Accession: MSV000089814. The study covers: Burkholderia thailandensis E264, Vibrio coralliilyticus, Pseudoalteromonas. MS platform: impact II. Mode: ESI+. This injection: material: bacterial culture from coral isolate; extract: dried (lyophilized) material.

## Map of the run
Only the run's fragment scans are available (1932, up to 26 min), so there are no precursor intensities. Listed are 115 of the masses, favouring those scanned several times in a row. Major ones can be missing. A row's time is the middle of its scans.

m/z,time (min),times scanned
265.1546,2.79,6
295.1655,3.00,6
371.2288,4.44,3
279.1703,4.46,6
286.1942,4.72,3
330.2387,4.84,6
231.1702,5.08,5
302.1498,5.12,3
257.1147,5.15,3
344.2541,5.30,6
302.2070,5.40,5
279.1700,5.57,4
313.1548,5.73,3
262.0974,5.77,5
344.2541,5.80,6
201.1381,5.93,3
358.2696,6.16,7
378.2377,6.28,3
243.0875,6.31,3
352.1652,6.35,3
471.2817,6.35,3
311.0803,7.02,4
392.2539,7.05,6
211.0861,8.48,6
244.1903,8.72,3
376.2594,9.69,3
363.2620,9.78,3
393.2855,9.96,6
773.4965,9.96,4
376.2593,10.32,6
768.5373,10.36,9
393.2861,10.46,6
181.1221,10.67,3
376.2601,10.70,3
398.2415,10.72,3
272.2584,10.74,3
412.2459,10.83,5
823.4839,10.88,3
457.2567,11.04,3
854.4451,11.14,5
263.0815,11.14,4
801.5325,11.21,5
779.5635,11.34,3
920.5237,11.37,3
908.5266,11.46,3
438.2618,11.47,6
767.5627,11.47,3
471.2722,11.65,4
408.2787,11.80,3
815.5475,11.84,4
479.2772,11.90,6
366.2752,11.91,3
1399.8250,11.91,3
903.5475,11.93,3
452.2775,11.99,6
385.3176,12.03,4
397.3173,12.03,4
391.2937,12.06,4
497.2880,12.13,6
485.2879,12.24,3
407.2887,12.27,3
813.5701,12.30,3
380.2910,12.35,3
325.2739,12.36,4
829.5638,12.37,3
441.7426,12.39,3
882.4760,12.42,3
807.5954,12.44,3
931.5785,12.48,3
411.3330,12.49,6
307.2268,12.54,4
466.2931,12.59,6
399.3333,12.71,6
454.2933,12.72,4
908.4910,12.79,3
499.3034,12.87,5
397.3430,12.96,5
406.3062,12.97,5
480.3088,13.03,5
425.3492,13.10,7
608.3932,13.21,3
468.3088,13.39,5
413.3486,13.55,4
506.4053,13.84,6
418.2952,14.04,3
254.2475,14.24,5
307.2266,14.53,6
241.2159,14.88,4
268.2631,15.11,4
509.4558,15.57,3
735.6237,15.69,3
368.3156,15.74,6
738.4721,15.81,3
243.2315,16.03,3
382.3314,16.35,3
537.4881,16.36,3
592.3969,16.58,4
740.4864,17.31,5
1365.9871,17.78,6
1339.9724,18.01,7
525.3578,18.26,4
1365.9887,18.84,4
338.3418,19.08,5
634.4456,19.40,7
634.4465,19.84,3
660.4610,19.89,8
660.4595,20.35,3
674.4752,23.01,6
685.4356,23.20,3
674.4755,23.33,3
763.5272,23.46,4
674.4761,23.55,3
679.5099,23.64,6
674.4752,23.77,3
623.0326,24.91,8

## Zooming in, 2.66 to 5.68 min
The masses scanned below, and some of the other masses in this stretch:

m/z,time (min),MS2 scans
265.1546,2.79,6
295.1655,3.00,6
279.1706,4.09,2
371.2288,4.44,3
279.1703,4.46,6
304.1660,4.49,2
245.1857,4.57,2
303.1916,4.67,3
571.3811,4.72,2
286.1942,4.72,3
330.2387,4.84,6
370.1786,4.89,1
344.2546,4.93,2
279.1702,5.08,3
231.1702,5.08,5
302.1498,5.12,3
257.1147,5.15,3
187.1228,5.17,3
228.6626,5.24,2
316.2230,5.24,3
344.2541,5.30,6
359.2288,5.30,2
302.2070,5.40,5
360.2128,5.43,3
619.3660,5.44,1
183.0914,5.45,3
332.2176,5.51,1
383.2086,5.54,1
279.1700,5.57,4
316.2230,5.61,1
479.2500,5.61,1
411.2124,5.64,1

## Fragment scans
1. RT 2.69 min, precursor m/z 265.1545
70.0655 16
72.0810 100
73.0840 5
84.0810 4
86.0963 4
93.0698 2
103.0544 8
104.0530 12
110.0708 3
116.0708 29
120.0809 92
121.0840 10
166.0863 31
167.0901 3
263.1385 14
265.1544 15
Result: Ion C14H21N2O3+, likely [M+H]+ of C14H20N2O3; structure open. Class: Carboxylic acids and derivatives.
Peaks: 265.1544 precursor; 166.0863 C9H12NO2+ loss of C5H9NO; 120.0809 C8H10N+; 116.0708 C5H10NO2+; 103.0544 C8H7+; 84.0810 C5H10N+; 72.0810 C4H10N+; 70.0655 C4H8N+
Chance of each structure for C14H20N2O3 [M+H]+: Valylphenylalanine, CC(C)C(N)C(=O)NC(Cc1ccccc1)C(=O)O, p=0.10; something else, p=0.90

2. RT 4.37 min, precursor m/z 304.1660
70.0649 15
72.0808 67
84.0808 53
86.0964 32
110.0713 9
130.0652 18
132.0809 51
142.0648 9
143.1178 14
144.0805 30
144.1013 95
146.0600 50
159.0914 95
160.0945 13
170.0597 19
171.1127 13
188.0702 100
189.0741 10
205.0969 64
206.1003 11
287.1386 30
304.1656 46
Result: [M+H]+ of C16H21N3O3. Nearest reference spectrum Val-trp, C(=O)(O)C(Cc1c[nH]c2ccccc12)NC(=O)C(N)C(C)C; the fit is partial, so an isomer is as likely. Class: Organic acids and derivatives / Carboxylic acids and derivatives.
Peaks: 304.1656 precursor; 287.1386 C16H19N2O3+ loss of NH3; 205.0969 C11H13N2O2+ loss of C5H9NO; 188.0702 C11H10NO2+; 170.0597 C11H8NO+; 159.0914 C10H11N2+; 146.0600 C9H8NO+; 144.1013 C7H14NO2+; 144.0805 C10H10N+; 143.1178 C7H15N2O+; 132.0809 C9H10N+; 130.0652 C9H8N+; 110.0713 C5H8N3+; 86.0964 C5H12N+; 84.0808 C5H10N+; 72.0808 C4H10N+; 70.0649 C4H8N+

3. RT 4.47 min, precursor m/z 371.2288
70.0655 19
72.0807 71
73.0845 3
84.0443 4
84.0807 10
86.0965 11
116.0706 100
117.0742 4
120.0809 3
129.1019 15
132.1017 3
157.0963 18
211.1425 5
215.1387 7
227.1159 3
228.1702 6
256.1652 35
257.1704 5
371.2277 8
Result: Ion C17H31N4O5+, likely [M+H]+ of C17H30N4O5; structure open. Class: Polypeptides.
Peaks: 371.2277 precursor; 256.1652 C12H22N3O3+; 228.1702 C11H22N3O2+; 215.1387 C10H19N2O3+; 157.0963 C7H13N2O2+; 129.1019 C6H13N2O+; 116.0706 C5H10NO2+; 86.0965 C5H12N+; 84.0807 C5H10N+; 84.0443 C4H6NO+; 72.0807 C4H10N+; 70.0655 C4H8N+
Chance of each structure for C17H30N4O5 [M+H]+: CC(C)C(N)C(=O)NCC(=O)NC(C(=O)N1CCCC1C(=O)O)C(C)C (in silico), p=0.16; CC(C)C(NC(=O)CN)C(=O)NC(C(=O)N1CCCC1C(=O)O)C(C)C (in silico), p=0.04; something else, p=0.80

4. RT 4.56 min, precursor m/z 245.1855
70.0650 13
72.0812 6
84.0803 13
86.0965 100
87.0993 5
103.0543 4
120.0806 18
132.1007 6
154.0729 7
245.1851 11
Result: [M+H]+, C12H24N2O3, CC(CC)C(NC(=O)C(N)CC(C)C)C(=O)O, H-Leu-Ile-OH [level 2] Could also be Leucylleucine (CC(C)CC(N)C(=O)NC(CC(C)C)C(=O)O). Compound class: Organic acids and derivatives > Carboxylic acids and derivatives.
Peaks: 245.1851 precursor; 120.0806 C8H10N+; 86.0965 C5H12N+; 84.0803 C5H10N+; 72.0812 C4H10N+; 70.0650 C4H8N+

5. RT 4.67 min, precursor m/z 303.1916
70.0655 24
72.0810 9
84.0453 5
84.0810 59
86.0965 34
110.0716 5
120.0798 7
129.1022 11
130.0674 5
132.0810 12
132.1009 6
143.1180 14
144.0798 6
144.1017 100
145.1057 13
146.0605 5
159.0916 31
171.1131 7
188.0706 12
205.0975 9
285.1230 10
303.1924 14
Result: Ion C14H27N2O5+, likely [M+H]+ of C14H26N2O5; structure open. Class: Carboxylic acids and derivatives.
Peaks: 303.1924 precursor; 205.0975 C11H13N2O2+; 171.1131 C8H15N2O2+; 159.0916 C10H11N2+; 146.0605 C9H8NO+; 144.1017 C7H14NO2+; 144.0798 C10H10N+; 143.1180 C7H15N2O+; 132.1009 C6H14NO2+; 132.0810 C9H10N+; 129.1022 C6H13N2O+; 120.0798 C8H10N+; 86.0965 C5H12N+; 84.0810 C5H10N+; 84.0453 C4H6NO+; 72.0810 C4H10N+; 70.0655 C4H8N+

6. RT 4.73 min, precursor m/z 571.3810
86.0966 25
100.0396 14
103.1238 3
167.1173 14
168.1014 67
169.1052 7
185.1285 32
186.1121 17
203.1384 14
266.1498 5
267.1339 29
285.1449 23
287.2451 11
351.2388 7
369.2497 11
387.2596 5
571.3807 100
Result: [M+H]+ of C27H50N6O7, probably NCCCCCNC(=O)CCC(=O)NCCCCCNC(=O)CCC(=O)NCCCCCNC(=O)CCC(=O)O. Class: Fatty Acyls.
Peaks: 571.3807 precursor; 387.2596 C18H35N4O5+; 369.2497 C18H33N4O4+; 287.2451 C14H31N4O2+; 266.1498 C13H20N3O3+; 203.1384 C9H19N2O3+; 186.1121 C9H16NO3+; 185.1285 C9H17N2O2+; 168.1014 C9H14NO2+; 167.1173 C9H15N2O+; 103.1238 C5H15N2+; 100.0396 C4H6NO2+; 86.0966 C5H12N+
Chance of each structure for C27H50N6O7 [M+H]+: NCCCCCNC(=O)CCC(=O)NCCCCCNC(=O)CCC(=O)NCCCCCNC(=O)CCC(=O)O, p=0.73; something else, p=0.27

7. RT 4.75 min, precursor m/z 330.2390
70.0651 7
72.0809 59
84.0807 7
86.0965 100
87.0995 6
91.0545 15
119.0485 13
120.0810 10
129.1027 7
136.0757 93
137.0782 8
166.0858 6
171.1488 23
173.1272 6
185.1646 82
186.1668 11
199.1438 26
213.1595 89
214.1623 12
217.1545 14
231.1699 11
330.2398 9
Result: Ion C16H32N3O4+, likely [M+H]+ of C16H31N3O4; structure open.
Peaks: 330.2398 precursor; 231.1699 C11H23N2O3+ loss of C5H9NO; 217.1545 C10H21N2O3+; 213.1595 C11H21N2O2+; 199.1438 C10H19N2O2+; 185.1646 C10H21N2O+; 171.1488 C9H19N2O+; 166.0858 C9H12NO2+; 136.0757 C8H10NO+; 129.1027 C6H13N2O+; 120.0810 C8H10N+; 119.0485 C8H7O+; 91.0545 C7H7+; 86.0965 C5H12N+; 84.0807 C5H10N+; 72.0809 C4H10N+; 70.0651 C4H8N+
Chance of each structure for C16H31N3O4 [M+H]+: Leu-Val-Val, CC(C)CC(N)C(=O)NC(C(=O)NC(C(=O)O)C(C)C)C(C)C, p=0.11; Ile-Val-Val, CCC(C)C(N)C(=O)NC(C(=O)NC(C(=O)O)C(C)C)C(C)C, p=0.05; Val-Ile-Val, CCC(C)C(NC(=O)C(N)C(C)C)C(=O)NC(C(=O)O)C(C)C, p=0.05; Val-Leu-Val, CC(C)CC(NC(=O)C(N)C(C)C)C(=O)NC(C(=O)O)C(C)C, p=0.03; something else, p=0.76

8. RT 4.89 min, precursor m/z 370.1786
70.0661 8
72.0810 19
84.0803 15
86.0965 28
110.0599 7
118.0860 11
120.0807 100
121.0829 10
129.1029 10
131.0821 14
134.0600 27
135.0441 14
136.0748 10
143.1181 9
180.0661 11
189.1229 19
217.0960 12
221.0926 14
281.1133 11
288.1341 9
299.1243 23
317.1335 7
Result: Fragments with one fitting formula: 143.1181 C7H15N2O+, 129.1029 C6H13N2O+, 120.0807 C8H10N+, 118.0860 C5H12NO2+, 110.0599 C6H8NO+, 86.0965 C5H12N+, 84.0803 C5H10N+, 72.0810 C4H10N+. Ranked ion formulas (unconfirmed): C17H28N3O4S+ 0.12.

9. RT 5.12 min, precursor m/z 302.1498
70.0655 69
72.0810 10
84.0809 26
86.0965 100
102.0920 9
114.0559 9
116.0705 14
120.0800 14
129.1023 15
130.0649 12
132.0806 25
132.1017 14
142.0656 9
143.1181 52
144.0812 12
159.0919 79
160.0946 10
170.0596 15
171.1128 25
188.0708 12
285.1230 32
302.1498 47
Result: Likely trp-pro, NC(Cc1c[nH]c2ccccc12)C(=O)N1CCCC1C(=O)O or a close isomer (C16H19N3O3, [M+H]+). Class: Carboxylic acids and derivatives.
Peaks: 302.1498 precursor; 285.1230 C16H17N2O3+ loss of NH3; 188.0708 C11H10NO2+; 171.1128 C8H15N2O2+; 170.0596 C11H8NO+; 159.0919 C10H11N2+; 144.0812 C10H10N+; 143.1181 C7H15N2O+; 142.0656 C10H8N+; 132.1017 C6H14NO2+; 132.0806 C9H10N+; 130.0649 C9H8N+; 129.1023 C6H13N2O+; 120.0800 C8H10N+; 116.0705 C5H10NO2+; 102.0920 C5H12NO+; 86.0965 C5H12N+; 84.0809 C5H10N+; 72.0810 C4H10N+; 70.0655 C4H8N+

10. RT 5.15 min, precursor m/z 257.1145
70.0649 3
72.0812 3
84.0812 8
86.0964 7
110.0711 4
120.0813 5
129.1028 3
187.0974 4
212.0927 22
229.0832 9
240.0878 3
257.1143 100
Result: Precursor loses NH3 to 240.0878, C2H4 to 229.0832, CH3NO to 212.0927. Ranked ion formulas (unconfirmed): C12H13N6O+ 0.69. If right, neutral C12H12N6O, [M+H]+. Under C12H13N6O+: assigned product ions: 240.0878 C12H10N5O+, 229.0832 C10H9N6O+, 212.0927 C11H10N5+, 187.0974 C10H11N4+, 120.0813 C8H10N+, 110.0711 C5H8N3+, 70.0649 C4H8N+.

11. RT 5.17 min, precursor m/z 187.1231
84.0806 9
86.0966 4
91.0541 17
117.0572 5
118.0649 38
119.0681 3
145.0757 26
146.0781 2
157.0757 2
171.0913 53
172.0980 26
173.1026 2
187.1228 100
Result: Tentatively 5-phenyl-2-propan-2-yl-1H-imidazole, CC(C)c1ncc(-c2ccccc2)[nH]1 (C12H14N2, [M+H]+).
Peaks: 187.1228 precursor; 171.0913 C11H11N2+ loss of CH4; 145.0757 C9H9N2+ loss of C3H6; 118.0649 C8H8N+ loss of C4H7N; 91.0541 C7H7+ loss of C5H8N2; 84.0806 C5H10N+
Chance of each structure for C12H14N2 [M+H]+: 5-phenyl-2-propan-2-yl-1H-imidazole, CC(C)c1ncc(-c2ccccc2)[nH]1, p=0.64; 2-propan-2-yl-1H-cycloocta[d]imidazole, CC(C)c1nc2c([nH]1)C=CC=CC=C2, p=0.07; 2-propan-2-yl-7H-cyclohepta[d]pyrimidine, CC(C)c1ncc2c(n1)C=CCC=C2, p=0.03; something else, p=0.26

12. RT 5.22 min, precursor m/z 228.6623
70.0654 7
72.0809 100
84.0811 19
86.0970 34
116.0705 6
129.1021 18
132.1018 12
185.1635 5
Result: Unknown.

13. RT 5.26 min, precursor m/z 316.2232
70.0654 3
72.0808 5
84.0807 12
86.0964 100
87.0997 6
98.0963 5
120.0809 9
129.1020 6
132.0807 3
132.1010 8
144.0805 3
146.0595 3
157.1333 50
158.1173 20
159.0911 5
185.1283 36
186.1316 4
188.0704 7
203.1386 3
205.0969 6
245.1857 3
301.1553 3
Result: Tentatively Ala-Leu-Ile, CCC(C)C(NC(=O)C(CC(C)C)NC(=O)C(C)N)C(=O)O or a related isomer (C15H29N3O4, [M+H]+).
Peaks: 185.1283 C9H17N2O2+; 159.0911 C10H11N2+; 158.1173 C8H16NO2+; 157.1333 C8H17N2O+; 132.1010 C6H14NO2+; 129.1020 C6H13N2O+; 120.0809 C8H10N+; 98.0963 C6H12N+; 86.0964 C5H12N+; 84.0807 C5H10N+; 72.0808 C4H10N+

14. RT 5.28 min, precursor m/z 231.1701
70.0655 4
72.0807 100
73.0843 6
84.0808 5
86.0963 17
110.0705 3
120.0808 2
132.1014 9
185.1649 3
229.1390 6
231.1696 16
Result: Ion C11H23N2O3+, likely [M+H]+ of C11H22N2O3; structure open.
Peaks: 231.1696 precursor; 132.1014 C6H14NO2+ loss of C5H9NO; 86.0963 C5H12N+; 84.0808 C5H10N+; 72.0807 C4H10N+; 70.0655 C4H8N+
Chance of each structure for C11H22N2O3 [M+H]+: Valylleucine, CC(C)CC(NC(=O)C(N)C(C)C)C(=O)O, p=0.08; ValylIsoleucine, CCC(C)C(NC(=O)C(N)C(C)C)C(=O)O, p=0.05; something else, p=0.87

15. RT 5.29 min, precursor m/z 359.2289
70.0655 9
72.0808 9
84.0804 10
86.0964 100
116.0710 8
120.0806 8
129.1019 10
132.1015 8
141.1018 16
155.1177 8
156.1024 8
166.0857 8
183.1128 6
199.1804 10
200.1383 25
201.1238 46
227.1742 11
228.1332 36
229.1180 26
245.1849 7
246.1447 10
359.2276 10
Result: Tentatively Asn-Leu-Ile, CCC(C)C(NC(=O)C(CC(C)C)NC(=O)C(N)CC(N)=O)C(=O)O or a related isomer (C16H30N4O5, [M+H]+). Class: Polypeptides.
Peaks: 359.2276 precursor; 246.1447 C10H20N3O4+; 245.1849 C12H25N2O3+; 229.1180 C10H17N2O4+; 228.1332 C10H18N3O3+; 227.1742 C12H23N2O2+; 201.1238 C9H17N2O3+; 200.1383 C9H18N3O2+; 199.1804 C11H23N2O+; 183.1128 C9H15N2O2+; 166.0857 C9H12NO2+; 156.1024 C8H14NO2+; 155.1177 C8H15N2O+; 141.1018 C7H13N2O+; 132.1015 C6H14NO2+; 129.1019 C6H13N2O+; 120.0806 C8H10N+; 116.0710 C5H10NO2+; 86.0964 C5H12N+; 84.0804 C5H10N+; 72.0808 C4H10N+; 70.0655 C4H8N+

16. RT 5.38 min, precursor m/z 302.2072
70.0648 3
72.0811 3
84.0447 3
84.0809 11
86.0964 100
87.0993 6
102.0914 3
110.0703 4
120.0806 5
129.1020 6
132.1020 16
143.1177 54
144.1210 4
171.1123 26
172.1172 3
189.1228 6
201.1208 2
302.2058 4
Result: Ion C14H28N3O4+, likely [M+H]+ of C14H27N3O4; structure open.
Peaks: 302.2058 precursor; 189.1228 C8H17N2O3+; 171.1123 C8H15N2O2+; 143.1177 C7H15N2O+; 132.1020 C6H14NO2+; 129.1020 C6H13N2O+; 120.0806 C8H10N+; 110.0703 C5H8N3+; 86.0964 C5H12N+; 84.0809 C5H10N+

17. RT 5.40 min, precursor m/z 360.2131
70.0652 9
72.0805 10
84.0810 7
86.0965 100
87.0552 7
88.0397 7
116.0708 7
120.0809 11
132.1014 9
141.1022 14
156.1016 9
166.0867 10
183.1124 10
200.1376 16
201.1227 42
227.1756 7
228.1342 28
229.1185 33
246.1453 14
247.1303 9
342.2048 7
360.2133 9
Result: Ion C16H30N3O6+, likely [M+H]+ of C16H29N3O6; structure open.
Peaks: 360.2133 precursor; 246.1453 C10H20N3O4+; 229.1185 C10H17N2O4+; 228.1342 C10H18N3O3+; 227.1756 C12H23N2O2+; 201.1227 C9H17N2O3+; 183.1124 C9H15N2O2+; 166.0867 C9H12NO2+; 156.1016 C8H14NO2+; 141.1022 C7H13N2O+; 132.1014 C6H14NO2+; 120.0809 C8H10N+; 116.0708 C5H10NO2+; 88.0397 C3H6NO2+; 87.0552 C3H7N2O+; 86.0965 C5H12N+; 84.0810 C5H10N+; 72.0805 C4H10N+; 70.0652 C4H8N+
Chance of each structure for C16H29N3O6 [M+H]+: Ile-Asp-Ile, CCC(C)C(N)C(=O)NC(CC(=O)O)C(=O)NC(C(=O)O)C(C)CC, p=0.13; Leu-Asp-Ile, CCC(C)C(NC(=O)C(CC(=O)O)NC(=O)C(N)CC(C)C)C(=O)O, p=0.08; Ile-Asp-Leu, CCC(C)C(N)C(=O)NC(CC(=O)O)C(=O)NC(CC(C)C)C(=O)O, p=0.06; Leu-Asp-Leu, CC(C)CC(N)C(=O)NC(CC(=O)O)C(=O)NC(CC(C)C)C(=O)O, p=0.06; something else, p=0.67

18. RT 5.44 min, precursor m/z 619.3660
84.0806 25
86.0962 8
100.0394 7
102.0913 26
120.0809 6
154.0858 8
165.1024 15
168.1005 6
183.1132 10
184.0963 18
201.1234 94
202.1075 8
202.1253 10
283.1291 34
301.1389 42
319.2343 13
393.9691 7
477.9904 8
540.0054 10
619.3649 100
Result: Ion C27H51N6O10+, likely [M+H]+ of C27H50N6O10; structure open.
Peaks: 619.3649 precursor; 319.2343 C14H31N4O4+; 301.1389 C13H21N2O6+; 202.1075 C9H16NO4+; 201.1234 C9H17N2O3+; 184.0963 C9H14NO3+; 183.1132 C9H15N2O2+; 165.1024 C9H13N2O+; 154.0858 C8H12NO2+; 120.0809 C8H10N+; 102.0913 C5H12NO+; 100.0394 C4H6NO2+; 86.0962 C5H12N+; 84.0806 C5H10N+
Chance of each structure for C27H50N6O10 [M+H]+: Desferrioxamine G1, NCCCCCN(O)C(=O)CCC(O)=NCCCCCN(O)C(=O)CCC(O)=NCCCCCN(O)C(=O)CCC(=O)O, p=0.11; something else, p=0.89

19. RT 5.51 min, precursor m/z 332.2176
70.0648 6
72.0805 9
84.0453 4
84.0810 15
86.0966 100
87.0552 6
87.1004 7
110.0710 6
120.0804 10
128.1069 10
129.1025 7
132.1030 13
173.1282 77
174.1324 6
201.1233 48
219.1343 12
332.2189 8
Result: Ion C15H30N3O5+, likely [M+H]+ of C15H29N3O5; structure open.
Peaks: 332.2189 precursor; 219.1343 C9H19N2O4+; 201.1233 C9H17N2O3+; 173.1282 C8H17N2O2+; 129.1025 C6H13N2O+; 128.1069 C7H14NO+; 120.0804 C8H10N+; 110.0710 C5H8N3+; 87.0552 C3H7N2O+; 86.0966 C5H12N+; 84.0810 C5H10N+; 84.0453 C4H6NO+; 72.0805 C4H10N+; 70.0648 C4H8N+
Chance of each structure for C15H29N3O5 [M+H]+: Ile-Ser-Ile, CCC(C)C(N)C(=O)NC(CO)C(=O)NC(C(=O)O)C(C)CC, p=0.11; Leu-Ser-Leu, CC(C)CC(N)C(=O)NC(CO)C(=O)NC(CC(C)C)C(=O)O, p=0.06; Ile-Ser-Leu, CCC(C)C(N)C(=O)NC(CO)C(=O)NC(CC(C)C)C(=O)O, p=0.04; Leu-Ser-Ile, CCC(C)C(NC(=O)C(CO)NC(=O)C(N)CC(C)C)C(=O)O, p=0.04; something else, p=0.75

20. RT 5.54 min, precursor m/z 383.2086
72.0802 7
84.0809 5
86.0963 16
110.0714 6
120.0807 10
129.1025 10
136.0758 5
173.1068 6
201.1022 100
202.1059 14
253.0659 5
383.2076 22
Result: Fragments with one fitting formula: 173.1068 C11H13N2+, 129.1025 C6H13N2O+, 120.0807 C8H10N+, 86.0963 C5H12N+, 84.0809 C5H10N+, 72.0802 C4H10N+. Ranked ion formulas (unconfirmed): C21H27N4O3+ 0.13.

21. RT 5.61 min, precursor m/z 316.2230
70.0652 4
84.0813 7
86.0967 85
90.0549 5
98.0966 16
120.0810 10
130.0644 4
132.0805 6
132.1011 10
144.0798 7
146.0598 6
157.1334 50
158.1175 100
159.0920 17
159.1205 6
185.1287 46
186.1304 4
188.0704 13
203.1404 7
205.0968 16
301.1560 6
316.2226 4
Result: Ion C15H30N3O4+, likely [M+H]+ of C15H29N3O4; structure open. A better scan would help confirm this.
Peaks: 316.2226 precursor; 185.1287 C9H17N2O2+; 159.0920 C10H11N2+; 158.1175 C8H16NO2+; 157.1334 C8H17N2O+; 146.0598 C9H8NO+; 144.0798 C10H10N+; 132.1011 C6H14NO2+; 132.0805 C9H10N+; 120.0810 C8H10N+; 98.0966 C6H12N+; 90.0549 C3H8NO2+; 86.0967 C5H12N+; 84.0813 C5H10N+

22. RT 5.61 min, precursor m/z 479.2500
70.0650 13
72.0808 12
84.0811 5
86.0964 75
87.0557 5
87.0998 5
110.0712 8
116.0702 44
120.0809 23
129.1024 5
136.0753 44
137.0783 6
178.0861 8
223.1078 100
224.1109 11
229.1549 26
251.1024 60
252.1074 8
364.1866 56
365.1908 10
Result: Ion C23H35N4O7+, likely [M+H]+ of C23H34N4O7; structure open. Class: Polypeptides.
Peaks: 364.1866 C18H26N3O5+; 251.1024 C12H15N2O4+; 229.1549 C11H21N2O3+; 223.1078 C11H15N2O3+; 178.0861 C10H12NO2+; 136.0753 C8H10NO+; 129.1024 C6H13N2O+; 120.0809 C8H10N+; 116.0702 C5H10NO2+; 110.0712 C5H8N3+; 87.0557 C3H7N2O+; 86.0964 C5H12N+; 84.0811 C5H10N+; 72.0808 C4H10N+; 70.0650 C4H8N+
Chance of each structure for C23H34N4O7 [M+H]+: CC(C)CC(NC(=O)C(Cc1ccc(O)cc1)NC(=O)C(N)CO)C(=O)N1CCCC1C(=O)O (in silico), p=0.07; CCC(C)C(NC(=O)C(Cc1ccc(O)cc1)NC(=O)C(N)CO)C(=O)N1CCCC1C(=O)O (in silico), p=0.06; CC(C)CC(NC(=O)C(CO)NC(=O)C(N)Cc1ccc(O)cc1)C(=O)N1CCCC1C(=O)O, p=0.06; something else, p=0.81

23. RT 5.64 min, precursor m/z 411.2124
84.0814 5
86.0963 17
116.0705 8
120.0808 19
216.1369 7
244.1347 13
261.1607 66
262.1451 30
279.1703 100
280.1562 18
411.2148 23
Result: Precursor loses C5H8O4 to 279.1703. Fragments with one fitting formula: 120.0808 C8H10N+, 116.0705 C5H10NO2+, 86.0963 C5H12N+, 84.0814 C5H10N+.

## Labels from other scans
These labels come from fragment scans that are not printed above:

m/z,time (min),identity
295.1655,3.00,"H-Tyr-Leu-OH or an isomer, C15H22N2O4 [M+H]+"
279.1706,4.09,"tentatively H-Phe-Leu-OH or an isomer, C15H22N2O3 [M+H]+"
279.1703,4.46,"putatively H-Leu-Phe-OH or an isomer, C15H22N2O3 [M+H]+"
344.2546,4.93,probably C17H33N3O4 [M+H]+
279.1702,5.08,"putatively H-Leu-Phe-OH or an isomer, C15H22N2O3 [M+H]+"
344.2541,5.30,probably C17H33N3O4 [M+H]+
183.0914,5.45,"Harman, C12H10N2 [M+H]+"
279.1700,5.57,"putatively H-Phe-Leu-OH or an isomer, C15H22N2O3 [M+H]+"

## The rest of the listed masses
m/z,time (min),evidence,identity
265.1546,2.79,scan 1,probably C14H20N2O3 [M+H]+
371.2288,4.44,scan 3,probably C17H30N4O5 [M+H]+
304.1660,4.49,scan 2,"tentatively Val-trp or an isomer, C16H21N3O3 [M+H]+"
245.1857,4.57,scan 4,"putatively H-Leu-Ile-OH or an isomer, C12H24N2O3 [M+H]+"
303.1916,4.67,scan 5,probably C14H26N2O5 [M+H]+
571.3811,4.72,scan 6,"likely NCCCCCNC(=O)CCC(=O)NCCCCCNC(=O)CCC(=O)NCCCCCNC(=O)CCC(=O)O, C27H50N6O7 [M+H]+, usually a lab contaminant"
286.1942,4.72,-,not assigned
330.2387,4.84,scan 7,probably C16H31N3O4 [M+H]+
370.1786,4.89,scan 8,not assigned
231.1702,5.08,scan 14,probably C11H22N2O3 [M+H]+
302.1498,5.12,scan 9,"likely trp-pro or an isomer, C16H19N3O3 [M+H]+"
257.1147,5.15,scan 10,not assigned
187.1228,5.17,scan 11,"tentatively 5-phenyl-2-propan-2-yl-1H-imidazole, C12H14N2 [M+H]+"
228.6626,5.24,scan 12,not assigned
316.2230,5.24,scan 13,"tentatively Ala-Leu-Ile or an isomer, C15H29N3O4 [M+H]+"
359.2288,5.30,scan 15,"tentatively Asn-Leu-Ile or an isomer, C16H30N4O5 [M+H]+"
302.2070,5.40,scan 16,probably C14H27N3O4 [M+H]+
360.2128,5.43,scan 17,probably C16H29N3O6 [M+H]+
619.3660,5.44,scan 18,probably C27H50N6O10 [M+H]+
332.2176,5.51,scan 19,probably C15H29N3O5 [M+H]+
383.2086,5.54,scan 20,not assigned
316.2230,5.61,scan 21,probably C15H29N3O4 [M+H]+
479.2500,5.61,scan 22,probably C23H34N4O7 [M+H]+
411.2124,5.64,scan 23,not assigned